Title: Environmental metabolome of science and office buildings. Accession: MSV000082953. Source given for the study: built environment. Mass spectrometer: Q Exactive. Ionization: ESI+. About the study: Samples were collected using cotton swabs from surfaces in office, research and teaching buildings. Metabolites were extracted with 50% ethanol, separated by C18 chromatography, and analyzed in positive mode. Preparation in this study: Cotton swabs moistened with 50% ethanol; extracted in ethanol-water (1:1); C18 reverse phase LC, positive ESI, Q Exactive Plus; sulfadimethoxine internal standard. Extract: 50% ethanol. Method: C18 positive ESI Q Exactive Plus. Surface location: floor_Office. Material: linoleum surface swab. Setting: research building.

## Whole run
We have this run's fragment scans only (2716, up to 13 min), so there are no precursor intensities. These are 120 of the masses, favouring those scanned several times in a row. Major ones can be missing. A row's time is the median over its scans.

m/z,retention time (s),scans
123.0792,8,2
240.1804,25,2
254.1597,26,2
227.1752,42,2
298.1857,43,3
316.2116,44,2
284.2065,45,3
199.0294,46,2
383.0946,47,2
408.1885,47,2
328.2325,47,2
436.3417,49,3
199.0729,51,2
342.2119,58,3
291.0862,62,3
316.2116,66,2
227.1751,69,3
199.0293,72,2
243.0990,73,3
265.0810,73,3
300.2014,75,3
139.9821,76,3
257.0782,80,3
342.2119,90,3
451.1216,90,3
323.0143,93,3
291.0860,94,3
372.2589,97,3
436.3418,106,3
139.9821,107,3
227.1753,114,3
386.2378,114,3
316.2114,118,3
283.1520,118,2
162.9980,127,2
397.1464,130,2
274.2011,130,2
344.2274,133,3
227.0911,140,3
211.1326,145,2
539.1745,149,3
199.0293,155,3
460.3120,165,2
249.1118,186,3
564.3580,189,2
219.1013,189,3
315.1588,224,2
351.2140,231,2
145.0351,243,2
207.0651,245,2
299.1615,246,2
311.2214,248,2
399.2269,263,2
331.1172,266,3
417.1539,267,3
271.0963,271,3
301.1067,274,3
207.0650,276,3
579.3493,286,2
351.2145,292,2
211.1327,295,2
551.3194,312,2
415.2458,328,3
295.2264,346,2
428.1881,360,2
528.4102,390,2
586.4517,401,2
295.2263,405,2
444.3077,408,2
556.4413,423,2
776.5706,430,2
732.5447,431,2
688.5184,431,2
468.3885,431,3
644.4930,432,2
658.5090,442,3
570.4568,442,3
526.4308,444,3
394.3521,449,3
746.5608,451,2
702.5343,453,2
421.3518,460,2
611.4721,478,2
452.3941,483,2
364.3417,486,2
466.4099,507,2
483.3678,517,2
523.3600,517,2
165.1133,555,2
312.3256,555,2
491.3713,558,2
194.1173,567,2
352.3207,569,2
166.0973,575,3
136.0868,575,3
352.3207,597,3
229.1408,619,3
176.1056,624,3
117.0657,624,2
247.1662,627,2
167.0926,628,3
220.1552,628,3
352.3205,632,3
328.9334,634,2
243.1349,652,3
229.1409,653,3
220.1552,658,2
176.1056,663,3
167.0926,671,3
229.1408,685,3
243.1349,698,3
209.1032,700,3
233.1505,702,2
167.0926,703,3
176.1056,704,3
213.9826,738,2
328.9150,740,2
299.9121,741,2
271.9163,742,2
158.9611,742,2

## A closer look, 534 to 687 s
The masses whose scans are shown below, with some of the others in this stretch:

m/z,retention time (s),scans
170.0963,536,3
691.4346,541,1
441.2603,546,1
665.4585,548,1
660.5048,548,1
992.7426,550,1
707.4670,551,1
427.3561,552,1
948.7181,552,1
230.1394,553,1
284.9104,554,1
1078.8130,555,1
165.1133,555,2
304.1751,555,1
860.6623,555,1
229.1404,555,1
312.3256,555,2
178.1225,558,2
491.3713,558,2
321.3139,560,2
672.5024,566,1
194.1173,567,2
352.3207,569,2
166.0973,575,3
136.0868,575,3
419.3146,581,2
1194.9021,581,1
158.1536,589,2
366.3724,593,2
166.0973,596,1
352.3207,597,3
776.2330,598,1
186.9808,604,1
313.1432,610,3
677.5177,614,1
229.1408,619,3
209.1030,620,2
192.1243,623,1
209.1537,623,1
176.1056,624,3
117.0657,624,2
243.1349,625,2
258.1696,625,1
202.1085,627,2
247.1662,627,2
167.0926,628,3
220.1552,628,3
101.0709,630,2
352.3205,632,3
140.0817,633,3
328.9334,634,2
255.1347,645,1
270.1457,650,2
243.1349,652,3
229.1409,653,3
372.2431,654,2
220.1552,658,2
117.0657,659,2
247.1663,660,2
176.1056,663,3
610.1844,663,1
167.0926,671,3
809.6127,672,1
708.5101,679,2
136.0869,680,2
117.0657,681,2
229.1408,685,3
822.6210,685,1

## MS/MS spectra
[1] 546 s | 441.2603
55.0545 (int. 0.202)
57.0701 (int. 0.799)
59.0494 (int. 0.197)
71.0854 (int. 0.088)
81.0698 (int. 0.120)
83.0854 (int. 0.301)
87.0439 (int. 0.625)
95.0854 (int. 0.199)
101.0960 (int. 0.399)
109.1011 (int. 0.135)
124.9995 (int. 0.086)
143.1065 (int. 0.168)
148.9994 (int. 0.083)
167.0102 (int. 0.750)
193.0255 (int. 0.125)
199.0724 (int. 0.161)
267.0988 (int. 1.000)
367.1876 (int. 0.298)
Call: Ion formula probably C20H42O8P+. This spectrum alone may not be enough to confirm it. Confidence 0.57.
Assigned peaks:
55.0545 C4H7+
57.0701 C4H9+
59.0494 C3H7O+
71.0854 C5H11+
81.0698 C6H9+
83.0854 C6H11+
87.0439 C4H7O2+
95.0854 C7H11+
101.0960 C6H13O+
109.1011 C8H13+
124.9995 C2H6O4P+
143.1065 C8H15O2+
148.9994 C4H6O4P+
167.0102 C4H8O5P+
193.0255 C6H10O5P+
199.0724 C6H16O5P+
267.0988 C10H20O6P+
367.1876 C16H32O7P+

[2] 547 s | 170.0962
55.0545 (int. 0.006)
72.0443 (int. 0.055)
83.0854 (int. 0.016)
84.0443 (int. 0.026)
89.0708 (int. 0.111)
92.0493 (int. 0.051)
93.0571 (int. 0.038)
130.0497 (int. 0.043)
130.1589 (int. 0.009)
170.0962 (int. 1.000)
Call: Composition C12H12N+; not identified further. May be an in-source fragment.

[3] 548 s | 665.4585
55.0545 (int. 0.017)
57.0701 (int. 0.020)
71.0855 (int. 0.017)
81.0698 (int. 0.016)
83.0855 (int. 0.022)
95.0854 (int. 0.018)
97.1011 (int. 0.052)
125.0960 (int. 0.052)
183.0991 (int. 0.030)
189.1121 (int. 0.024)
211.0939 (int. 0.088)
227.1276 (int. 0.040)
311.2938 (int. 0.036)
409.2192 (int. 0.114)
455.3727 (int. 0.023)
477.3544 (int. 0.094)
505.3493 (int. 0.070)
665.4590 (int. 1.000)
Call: Ion formula probably C36H66NaO9+.
Assigned peaks:
55.0545 C4H7+
57.0701 C4H9+
71.0855 C5H11+
81.0698 C6H9+
83.0855 C6H11+
95.0854 C7H11+
97.1011 C7H13+
125.0960 C8H13O+
183.0991 C8H16NaO3+
189.1121 C9H17O4+
211.0939 C9H16NaO4+
227.1276 C12H19O4+
311.2938 C20H39O2+
409.2192 C20H34NaO7+
455.3727 C27H51O5+
477.3544 C27H50NaO5+
505.3493 C28H50NaO6+
665.4590 precursor

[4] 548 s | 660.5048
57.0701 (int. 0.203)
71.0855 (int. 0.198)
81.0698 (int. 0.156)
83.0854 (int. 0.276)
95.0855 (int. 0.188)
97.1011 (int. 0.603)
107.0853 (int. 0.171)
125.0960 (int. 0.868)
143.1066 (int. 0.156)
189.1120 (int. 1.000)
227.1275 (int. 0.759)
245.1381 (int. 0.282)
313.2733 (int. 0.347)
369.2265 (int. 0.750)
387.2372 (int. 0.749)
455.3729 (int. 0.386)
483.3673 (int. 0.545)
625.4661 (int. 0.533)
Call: Ion formula probably C36H70NO9+.
Assigned peaks:
57.0701 C4H9+
71.0855 C5H11+
81.0698 C6H9+
83.0854 C6H11+
95.0855 C7H11+
97.1011 C7H13+
107.0853 C8H11+
125.0960 C8H13O+
143.1066 C8H15O2+
189.1120 C9H17O4+
227.1275 C12H19O4+
245.1381 C12H21O5+
313.2733 C19H37O3+
387.2372 C20H35O7+
455.3729 C27H51O5+
483.3673 C28H51O6+
625.4661 C36H65O8+

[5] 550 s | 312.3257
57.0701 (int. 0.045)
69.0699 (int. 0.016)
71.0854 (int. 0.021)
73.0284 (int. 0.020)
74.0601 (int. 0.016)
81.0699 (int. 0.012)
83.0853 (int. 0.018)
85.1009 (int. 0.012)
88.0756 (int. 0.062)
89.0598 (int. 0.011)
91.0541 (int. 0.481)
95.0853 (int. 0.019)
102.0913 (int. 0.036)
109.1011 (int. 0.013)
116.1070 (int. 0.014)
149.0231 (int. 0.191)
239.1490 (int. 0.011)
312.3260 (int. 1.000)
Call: Ion formula probably C20H42NO+.

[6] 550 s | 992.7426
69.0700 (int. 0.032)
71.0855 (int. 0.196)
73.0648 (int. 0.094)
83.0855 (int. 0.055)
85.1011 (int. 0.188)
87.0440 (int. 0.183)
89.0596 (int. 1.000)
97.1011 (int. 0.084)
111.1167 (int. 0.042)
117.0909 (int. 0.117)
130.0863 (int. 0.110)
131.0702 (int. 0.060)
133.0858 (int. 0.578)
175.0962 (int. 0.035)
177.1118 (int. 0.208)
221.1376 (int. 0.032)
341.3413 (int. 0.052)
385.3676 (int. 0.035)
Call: [M+NH4]+ of C50H102O17; a weak lead is CCCCCCCCCCCCCCCCCCOCCOCCOCCOCCOCCOCCOCCOCCOCCOCCOCCOCCOCCOCCOCCOCCO or something close to it. Confidence 0.52.
Assigned peaks:
71.0855 C5H11+
73.0648 C4H9O+
83.0855 C6H11+
85.1011 C6H13+
87.0440 C4H7O2+
89.0596 C4H9O2+
97.1011 C7H13+
111.1167 C8H15+
117.0909 C6H13O2+
131.0702 C6H11O3+
133.0858 C6H13O3+
177.1118 C8H17O4+
341.3413 C22H45O2+

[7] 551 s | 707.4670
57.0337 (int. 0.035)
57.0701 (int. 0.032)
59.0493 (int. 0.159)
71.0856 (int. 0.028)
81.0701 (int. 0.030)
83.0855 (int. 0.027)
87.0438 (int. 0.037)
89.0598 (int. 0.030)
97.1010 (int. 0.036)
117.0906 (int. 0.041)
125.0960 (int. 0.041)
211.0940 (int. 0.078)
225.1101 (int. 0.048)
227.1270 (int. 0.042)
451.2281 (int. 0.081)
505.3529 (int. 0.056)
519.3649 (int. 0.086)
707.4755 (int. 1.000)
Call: Small ions: 125.0960 C8H13O+, 117.0906 C6H13O2+, 97.1010 C7H13+, 89.0598 C4H9O2+, 87.0438 C4H7O2+, 83.0855 C6H11+, 81.0701 C6H9+, 71.0856 C5H11+, 59.0493 C3H7O+, 57.0701 C4H9+, 57.0337 C3H5O+.

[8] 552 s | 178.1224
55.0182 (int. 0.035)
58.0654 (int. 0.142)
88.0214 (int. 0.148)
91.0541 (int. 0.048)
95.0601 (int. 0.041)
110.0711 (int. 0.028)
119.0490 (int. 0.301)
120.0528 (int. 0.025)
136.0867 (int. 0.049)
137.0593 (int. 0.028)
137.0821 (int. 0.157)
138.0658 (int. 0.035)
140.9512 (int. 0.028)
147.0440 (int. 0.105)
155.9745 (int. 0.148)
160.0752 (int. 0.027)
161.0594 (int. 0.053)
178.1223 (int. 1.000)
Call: C11H16NO+; most likely C11H16NO as [M]+. No structure assigned.

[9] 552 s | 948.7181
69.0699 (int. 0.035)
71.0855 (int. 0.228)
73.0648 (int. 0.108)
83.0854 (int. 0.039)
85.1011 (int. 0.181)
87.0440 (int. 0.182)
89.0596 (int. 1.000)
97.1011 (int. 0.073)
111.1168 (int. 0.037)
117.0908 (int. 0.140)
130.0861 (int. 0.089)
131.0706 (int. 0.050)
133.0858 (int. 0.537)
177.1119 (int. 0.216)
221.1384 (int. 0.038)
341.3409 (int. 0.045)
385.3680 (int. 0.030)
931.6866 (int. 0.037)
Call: C48H102NO16+; most likely C48H98O16 as [M+NH4]+. No structure assigned. Confidence 0.88.
Structure candidates for C48H98O16 [M+NH4]+, most likely first:
48% CCCCCCCCCCCCCCCCCCOCCOCCOCCOCCOCCOCCOCCOCCOCCOCCOCCOCCOCCOCCOCCO
52% other
Assigned peaks:
71.0855 C5H11+
73.0648 C4H9O+
85.1011 C6H13+
87.0440 C4H7O2+
89.0596 C4H9O2+
97.1011 C7H13+
117.0908 C6H13O2+
131.0706 C6H11O3+
133.0858 C6H13O3+
177.1119 C8H17O4+
341.3409 C22H45O2+

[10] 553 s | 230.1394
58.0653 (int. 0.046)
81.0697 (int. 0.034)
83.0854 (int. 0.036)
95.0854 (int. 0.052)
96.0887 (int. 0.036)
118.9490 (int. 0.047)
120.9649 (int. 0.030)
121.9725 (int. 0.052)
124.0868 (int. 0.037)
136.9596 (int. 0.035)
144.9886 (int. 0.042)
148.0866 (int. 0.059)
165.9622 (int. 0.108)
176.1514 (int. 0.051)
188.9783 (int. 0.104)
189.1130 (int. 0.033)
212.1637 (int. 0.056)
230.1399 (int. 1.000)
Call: Composition C12H16N5+; not identified further. This scan alone may not settle the call.

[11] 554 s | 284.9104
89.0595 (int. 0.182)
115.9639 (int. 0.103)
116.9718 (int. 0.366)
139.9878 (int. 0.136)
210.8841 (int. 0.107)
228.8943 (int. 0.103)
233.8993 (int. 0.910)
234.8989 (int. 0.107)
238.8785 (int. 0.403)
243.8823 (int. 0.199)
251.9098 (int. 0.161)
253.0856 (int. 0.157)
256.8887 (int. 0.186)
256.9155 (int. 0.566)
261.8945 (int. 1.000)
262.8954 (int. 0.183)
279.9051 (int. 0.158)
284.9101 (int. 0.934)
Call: Likely inorganic or metal-containing ion. Confidence 0.80.

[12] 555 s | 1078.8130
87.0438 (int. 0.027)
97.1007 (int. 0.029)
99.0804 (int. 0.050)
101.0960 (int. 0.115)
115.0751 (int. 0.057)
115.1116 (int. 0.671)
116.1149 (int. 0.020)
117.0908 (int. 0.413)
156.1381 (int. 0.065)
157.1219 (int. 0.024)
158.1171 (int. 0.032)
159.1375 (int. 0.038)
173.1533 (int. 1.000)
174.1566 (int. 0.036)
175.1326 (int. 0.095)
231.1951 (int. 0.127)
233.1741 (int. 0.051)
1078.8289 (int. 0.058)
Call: Small ions: 173.1533 C10H21O2+, 156.1381 C9H18NO+, 117.0908 C6H13O2+, 115.1116 C7H15O+, 115.0751 C6H11O2+, 101.0960 C6H13O+.

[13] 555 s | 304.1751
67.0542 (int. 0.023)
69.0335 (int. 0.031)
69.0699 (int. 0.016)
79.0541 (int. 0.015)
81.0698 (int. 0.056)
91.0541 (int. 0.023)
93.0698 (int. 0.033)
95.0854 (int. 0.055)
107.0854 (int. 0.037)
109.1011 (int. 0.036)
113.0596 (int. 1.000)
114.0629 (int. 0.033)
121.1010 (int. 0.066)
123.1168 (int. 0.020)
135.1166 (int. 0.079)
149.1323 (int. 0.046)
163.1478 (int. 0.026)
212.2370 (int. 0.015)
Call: [M+NH4]+ of C14H22O6; best candidate, uncertain: C=C(C)C(=O)OCCOCCOCCOC(=O)C(=C)C. Confidence 0.68. Class: Carboxylic acids and derivatives.
Structure candidates for C14H22O6 [M+NH4]+, most likely first:
68% C=C(C)C(=O)OCCOCCOCCOC(=O)C(=C)C
32% other
Assigned peaks:
81.0698 C6H9+
95.0854 C7H11+
113.0596 C6H9O2+
121.1010 C9H13+
135.1166 C10H15+
149.1323 C11H17+

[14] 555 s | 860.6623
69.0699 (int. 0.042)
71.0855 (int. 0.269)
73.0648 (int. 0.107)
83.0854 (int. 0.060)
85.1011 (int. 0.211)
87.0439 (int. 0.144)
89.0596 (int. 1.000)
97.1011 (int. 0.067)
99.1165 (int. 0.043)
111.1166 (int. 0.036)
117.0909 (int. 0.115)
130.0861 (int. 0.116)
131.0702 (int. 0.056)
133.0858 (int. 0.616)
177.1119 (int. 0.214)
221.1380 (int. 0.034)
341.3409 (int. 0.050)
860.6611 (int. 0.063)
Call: [M+NH4]+ of C44H90O14; a weak lead is CCCCCCCCCCCCCCCCCCOCCOCCOCCOCCOCCOCCOCCOCCOCCOCCOCCOCCOCCO or something close to it. Confidence 0.58. Class: Organooxygen compounds.
Assigned peaks:
69.0699 C5H9+
71.0855 C5H11+
73.0648 C4H9O+
83.0854 C6H11+
85.1011 C6H13+
87.0439 C4H7O2+
89.0596 C4H9O2+
97.1011 C7H13+
99.1165 C7H15+
117.0909 C6H13O2+
131.0702 C6H11O3+
133.0858 C6H13O3+
177.1119 C8H17O4+
341.3409 C22H45O2+
860.6611 precursor

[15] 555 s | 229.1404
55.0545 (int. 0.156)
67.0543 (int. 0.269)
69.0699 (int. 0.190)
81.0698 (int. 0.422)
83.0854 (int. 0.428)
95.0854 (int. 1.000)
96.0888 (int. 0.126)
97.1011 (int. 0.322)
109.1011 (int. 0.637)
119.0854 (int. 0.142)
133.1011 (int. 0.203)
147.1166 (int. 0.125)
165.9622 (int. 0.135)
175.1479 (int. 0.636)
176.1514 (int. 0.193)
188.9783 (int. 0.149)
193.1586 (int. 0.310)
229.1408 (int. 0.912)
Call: Unknown.

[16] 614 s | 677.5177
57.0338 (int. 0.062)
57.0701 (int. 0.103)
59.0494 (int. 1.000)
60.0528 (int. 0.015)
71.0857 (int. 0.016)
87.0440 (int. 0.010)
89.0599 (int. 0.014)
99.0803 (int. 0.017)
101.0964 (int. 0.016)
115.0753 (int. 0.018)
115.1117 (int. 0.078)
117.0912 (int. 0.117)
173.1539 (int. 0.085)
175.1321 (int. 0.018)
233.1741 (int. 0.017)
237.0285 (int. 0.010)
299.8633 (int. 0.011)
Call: Tentative formulas, best first: C37H73O10+ 0.59. The first would be C37H72O10 as [M+H]+. Assuming C37H73O10+: fragments: 173.1539 C10H21O2+, 117.0912 C6H13O2+, 115.1117 C7H15O+, 59.0494 C3H7O+, 57.0701 C4H9+, 57.0338 C3H5O+.

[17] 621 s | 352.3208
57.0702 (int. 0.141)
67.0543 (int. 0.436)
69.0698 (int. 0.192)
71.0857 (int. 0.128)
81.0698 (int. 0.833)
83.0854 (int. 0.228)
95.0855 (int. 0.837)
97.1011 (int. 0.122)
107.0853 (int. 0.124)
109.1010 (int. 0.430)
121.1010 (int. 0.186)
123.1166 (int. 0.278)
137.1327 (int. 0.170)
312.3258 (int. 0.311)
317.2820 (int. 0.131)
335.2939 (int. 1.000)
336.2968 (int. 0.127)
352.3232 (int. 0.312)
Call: Composition C22H42NO2+; not identified further. Confidence 1.00.
Assigned peaks:
57.0702 C4H9+
67.0543 C5H7+
69.0698 C5H9+
71.0857 C5H11+
81.0698 C6H9+
83.0854 C6H11+
95.0855 C7H11+
97.1011 C7H13+
107.0853 C8H11+
109.1010 C8H13+
121.1010 C9H13+
123.1166 C9H15+
137.1327 C10H17+
335.2939 C22H39O2+
352.3232 precursor

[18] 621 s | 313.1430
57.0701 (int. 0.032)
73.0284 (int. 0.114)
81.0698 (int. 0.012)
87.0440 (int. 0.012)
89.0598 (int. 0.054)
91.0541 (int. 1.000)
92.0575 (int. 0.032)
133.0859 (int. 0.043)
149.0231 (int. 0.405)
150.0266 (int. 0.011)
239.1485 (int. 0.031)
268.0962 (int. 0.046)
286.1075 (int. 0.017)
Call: Composition C19H21O4+; not identified further. Confidence 1.00.
Assigned peaks:
73.0284 C3H5O2+
91.0541 C7H7+
149.0231 C8H5O3+

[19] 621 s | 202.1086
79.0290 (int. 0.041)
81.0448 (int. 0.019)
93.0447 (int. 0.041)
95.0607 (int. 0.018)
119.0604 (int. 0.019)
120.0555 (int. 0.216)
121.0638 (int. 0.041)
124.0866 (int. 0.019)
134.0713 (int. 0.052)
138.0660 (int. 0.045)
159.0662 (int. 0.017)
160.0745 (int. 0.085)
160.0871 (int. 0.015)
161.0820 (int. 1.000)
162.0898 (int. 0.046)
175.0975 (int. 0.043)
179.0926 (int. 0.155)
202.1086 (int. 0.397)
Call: Composition C10H12N5+; not identified further. Confidence 0.99.
Assigned peaks:
79.0290 C4H3N2+
93.0447 C5H5N2+
120.0555 C6H6N3+
134.0713 C7H8N3+
161.0820 C8H9N4+
175.0975 C9H11N4+
202.1086 precursor

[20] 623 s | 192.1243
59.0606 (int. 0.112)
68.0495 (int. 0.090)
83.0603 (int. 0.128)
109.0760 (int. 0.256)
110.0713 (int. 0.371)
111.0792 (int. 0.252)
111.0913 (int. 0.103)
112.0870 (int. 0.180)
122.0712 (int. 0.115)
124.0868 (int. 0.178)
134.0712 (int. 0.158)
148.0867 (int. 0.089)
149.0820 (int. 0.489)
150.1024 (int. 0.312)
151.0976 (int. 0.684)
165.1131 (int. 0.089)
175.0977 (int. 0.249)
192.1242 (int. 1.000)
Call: Composition C9H14N5+; not identified further. Confidence 1.00.
Assigned peaks:
59.0606 C2H7N2+
68.0495 C4H6N+
83.0603 C4H7N2+
109.0760 C6H9N2+
110.0713 C5H8N3+
111.0913 C6H11N2+
112.0870 C5H10N3+
122.0712 C6H8N3+
124.0868 C6H10N3+
134.0712 C7H8N3+
148.0867 C8H10N3+
149.0820 C7H9N4+
150.1024 C8H12N3+
151.0976 C7H11N4+
165.1131 C8H13N4+
175.0977 C9H11N4+
192.1242 precursor

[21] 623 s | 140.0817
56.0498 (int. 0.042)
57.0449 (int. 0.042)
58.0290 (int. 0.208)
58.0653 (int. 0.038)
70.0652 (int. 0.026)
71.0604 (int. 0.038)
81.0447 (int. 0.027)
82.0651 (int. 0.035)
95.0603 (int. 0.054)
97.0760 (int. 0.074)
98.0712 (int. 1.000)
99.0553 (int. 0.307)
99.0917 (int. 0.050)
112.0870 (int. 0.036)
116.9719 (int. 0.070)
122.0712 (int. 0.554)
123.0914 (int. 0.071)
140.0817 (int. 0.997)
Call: Composition C6H10N3O+; not identified further. Confidence 0.99.
Assigned peaks:
56.0498 C3H6N+
57.0449 C2H5N2+
58.0290 C2H4NO+
95.0603 C5H7N2+
97.0760 C5H9N2+
98.0712 C4H8N3+
99.0553 C4H7N2O+
122.0712 C6H8N3+
140.0817 precursor

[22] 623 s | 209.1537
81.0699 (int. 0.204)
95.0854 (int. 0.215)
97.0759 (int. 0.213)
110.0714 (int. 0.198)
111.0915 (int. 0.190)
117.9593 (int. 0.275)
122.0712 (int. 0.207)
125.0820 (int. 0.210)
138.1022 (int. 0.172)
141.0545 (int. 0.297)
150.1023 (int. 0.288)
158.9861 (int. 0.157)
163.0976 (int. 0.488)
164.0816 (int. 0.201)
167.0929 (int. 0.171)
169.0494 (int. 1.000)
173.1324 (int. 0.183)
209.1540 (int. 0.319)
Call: Precursor loses 2 H2O to 173.1324. Small ions: 150.1023 C8H12N3+, 138.1022 C7H12N3+, 95.0854 C7H11+, 81.0699 C6H9+.

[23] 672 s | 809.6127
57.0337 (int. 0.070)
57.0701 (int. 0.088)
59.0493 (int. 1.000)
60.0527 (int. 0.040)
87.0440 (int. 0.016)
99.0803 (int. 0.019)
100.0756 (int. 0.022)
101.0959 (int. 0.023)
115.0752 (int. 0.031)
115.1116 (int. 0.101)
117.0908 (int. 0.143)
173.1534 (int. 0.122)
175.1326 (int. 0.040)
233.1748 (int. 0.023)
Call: Small ions: 173.1534 C10H21O2+, 117.0908 C6H13O2+, 115.1116 C7H15O+, 59.0493 C3H7O+, 57.0701 C4H9+, 57.0337 C3H5O+.

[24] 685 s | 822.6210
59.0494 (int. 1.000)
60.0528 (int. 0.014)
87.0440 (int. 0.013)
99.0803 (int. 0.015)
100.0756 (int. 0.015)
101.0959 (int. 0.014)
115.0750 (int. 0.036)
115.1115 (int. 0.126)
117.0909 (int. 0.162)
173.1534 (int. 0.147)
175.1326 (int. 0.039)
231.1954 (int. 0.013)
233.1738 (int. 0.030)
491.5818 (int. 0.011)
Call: Small ions: 173.1534 C10H21O2+, 117.0909 C6H13O2+, 115.1115 C7H15O+, 59.0494 C3H7O+.

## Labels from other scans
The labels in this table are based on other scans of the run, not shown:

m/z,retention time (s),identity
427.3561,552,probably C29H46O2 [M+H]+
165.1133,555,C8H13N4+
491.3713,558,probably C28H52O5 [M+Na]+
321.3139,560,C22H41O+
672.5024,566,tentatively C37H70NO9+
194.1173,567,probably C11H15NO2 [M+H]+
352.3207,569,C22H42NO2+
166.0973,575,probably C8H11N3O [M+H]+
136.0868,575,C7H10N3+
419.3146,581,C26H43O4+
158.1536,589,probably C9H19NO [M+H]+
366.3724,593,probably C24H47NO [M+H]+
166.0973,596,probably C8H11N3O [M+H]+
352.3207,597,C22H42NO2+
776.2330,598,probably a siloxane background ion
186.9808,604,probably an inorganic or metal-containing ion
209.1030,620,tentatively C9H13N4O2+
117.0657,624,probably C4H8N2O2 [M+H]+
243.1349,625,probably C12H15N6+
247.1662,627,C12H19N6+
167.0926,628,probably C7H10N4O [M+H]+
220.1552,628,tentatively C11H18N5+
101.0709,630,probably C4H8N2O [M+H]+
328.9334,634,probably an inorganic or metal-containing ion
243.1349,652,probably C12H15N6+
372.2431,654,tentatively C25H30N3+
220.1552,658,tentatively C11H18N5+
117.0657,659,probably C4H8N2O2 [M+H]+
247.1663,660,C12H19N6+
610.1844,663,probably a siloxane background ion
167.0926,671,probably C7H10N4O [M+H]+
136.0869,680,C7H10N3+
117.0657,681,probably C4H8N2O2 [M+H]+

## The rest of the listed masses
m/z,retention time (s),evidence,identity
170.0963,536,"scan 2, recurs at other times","probably C12H12N+ (perhaps background, or a peak's tail)"
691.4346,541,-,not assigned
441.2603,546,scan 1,tentatively C20H42O8P+
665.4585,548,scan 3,tentatively C36H66NaO9+
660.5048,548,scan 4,tentatively C36H70NO9+
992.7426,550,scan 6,"tentatively CCCCCCCCCCCCCCCCCCOCCOCCOCCOCCOCCOCCOCCOCCOCCOCCOCCOCCOCCOCCOCCOCCO or an isomer, C50H102O17 [M+NH4]+, usually a lab contaminant"
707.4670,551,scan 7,not assigned
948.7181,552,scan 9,probably C48H98O16 [M+NH4]+
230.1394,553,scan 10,probably C12H16N5+
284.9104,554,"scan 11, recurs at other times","probably an inorganic or metal-containing ion (perhaps background, or a peak's tail)"
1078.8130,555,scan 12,not assigned
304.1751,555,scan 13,"tentatively C=C(C)C(=O)OCCOCCOCCOC(=O)C(=C)C, C14H22O6 [M+NH4]+, usually a lab contaminant"
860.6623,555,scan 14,"tentatively CCCCCCCCCCCCCCCCCCOCCOCCOCCOCCOCCOCCOCCOCCOCCOCCOCCOCCOCCO or an isomer, C44H90O14 [M+NH4]+, usually a lab contaminant"
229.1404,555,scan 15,not assigned
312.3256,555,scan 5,tentatively C20H42NO+
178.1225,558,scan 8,probably C11H16NO [M]+
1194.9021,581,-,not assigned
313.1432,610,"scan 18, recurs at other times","C19H21O4+ (perhaps background, or a peak's tail)"
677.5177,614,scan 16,not assigned
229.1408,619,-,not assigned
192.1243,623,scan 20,C9H14N5+
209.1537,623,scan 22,not assigned
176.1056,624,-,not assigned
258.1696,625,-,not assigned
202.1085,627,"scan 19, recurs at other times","C10H12N5+ (perhaps background, or a peak's tail)"
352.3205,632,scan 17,C22H42NO2+
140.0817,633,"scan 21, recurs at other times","C6H10N3O+ (perhaps background, or a peak's tail)"
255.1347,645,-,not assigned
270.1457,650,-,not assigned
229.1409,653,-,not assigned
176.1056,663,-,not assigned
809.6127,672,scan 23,not assigned
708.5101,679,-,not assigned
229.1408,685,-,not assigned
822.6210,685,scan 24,not assigned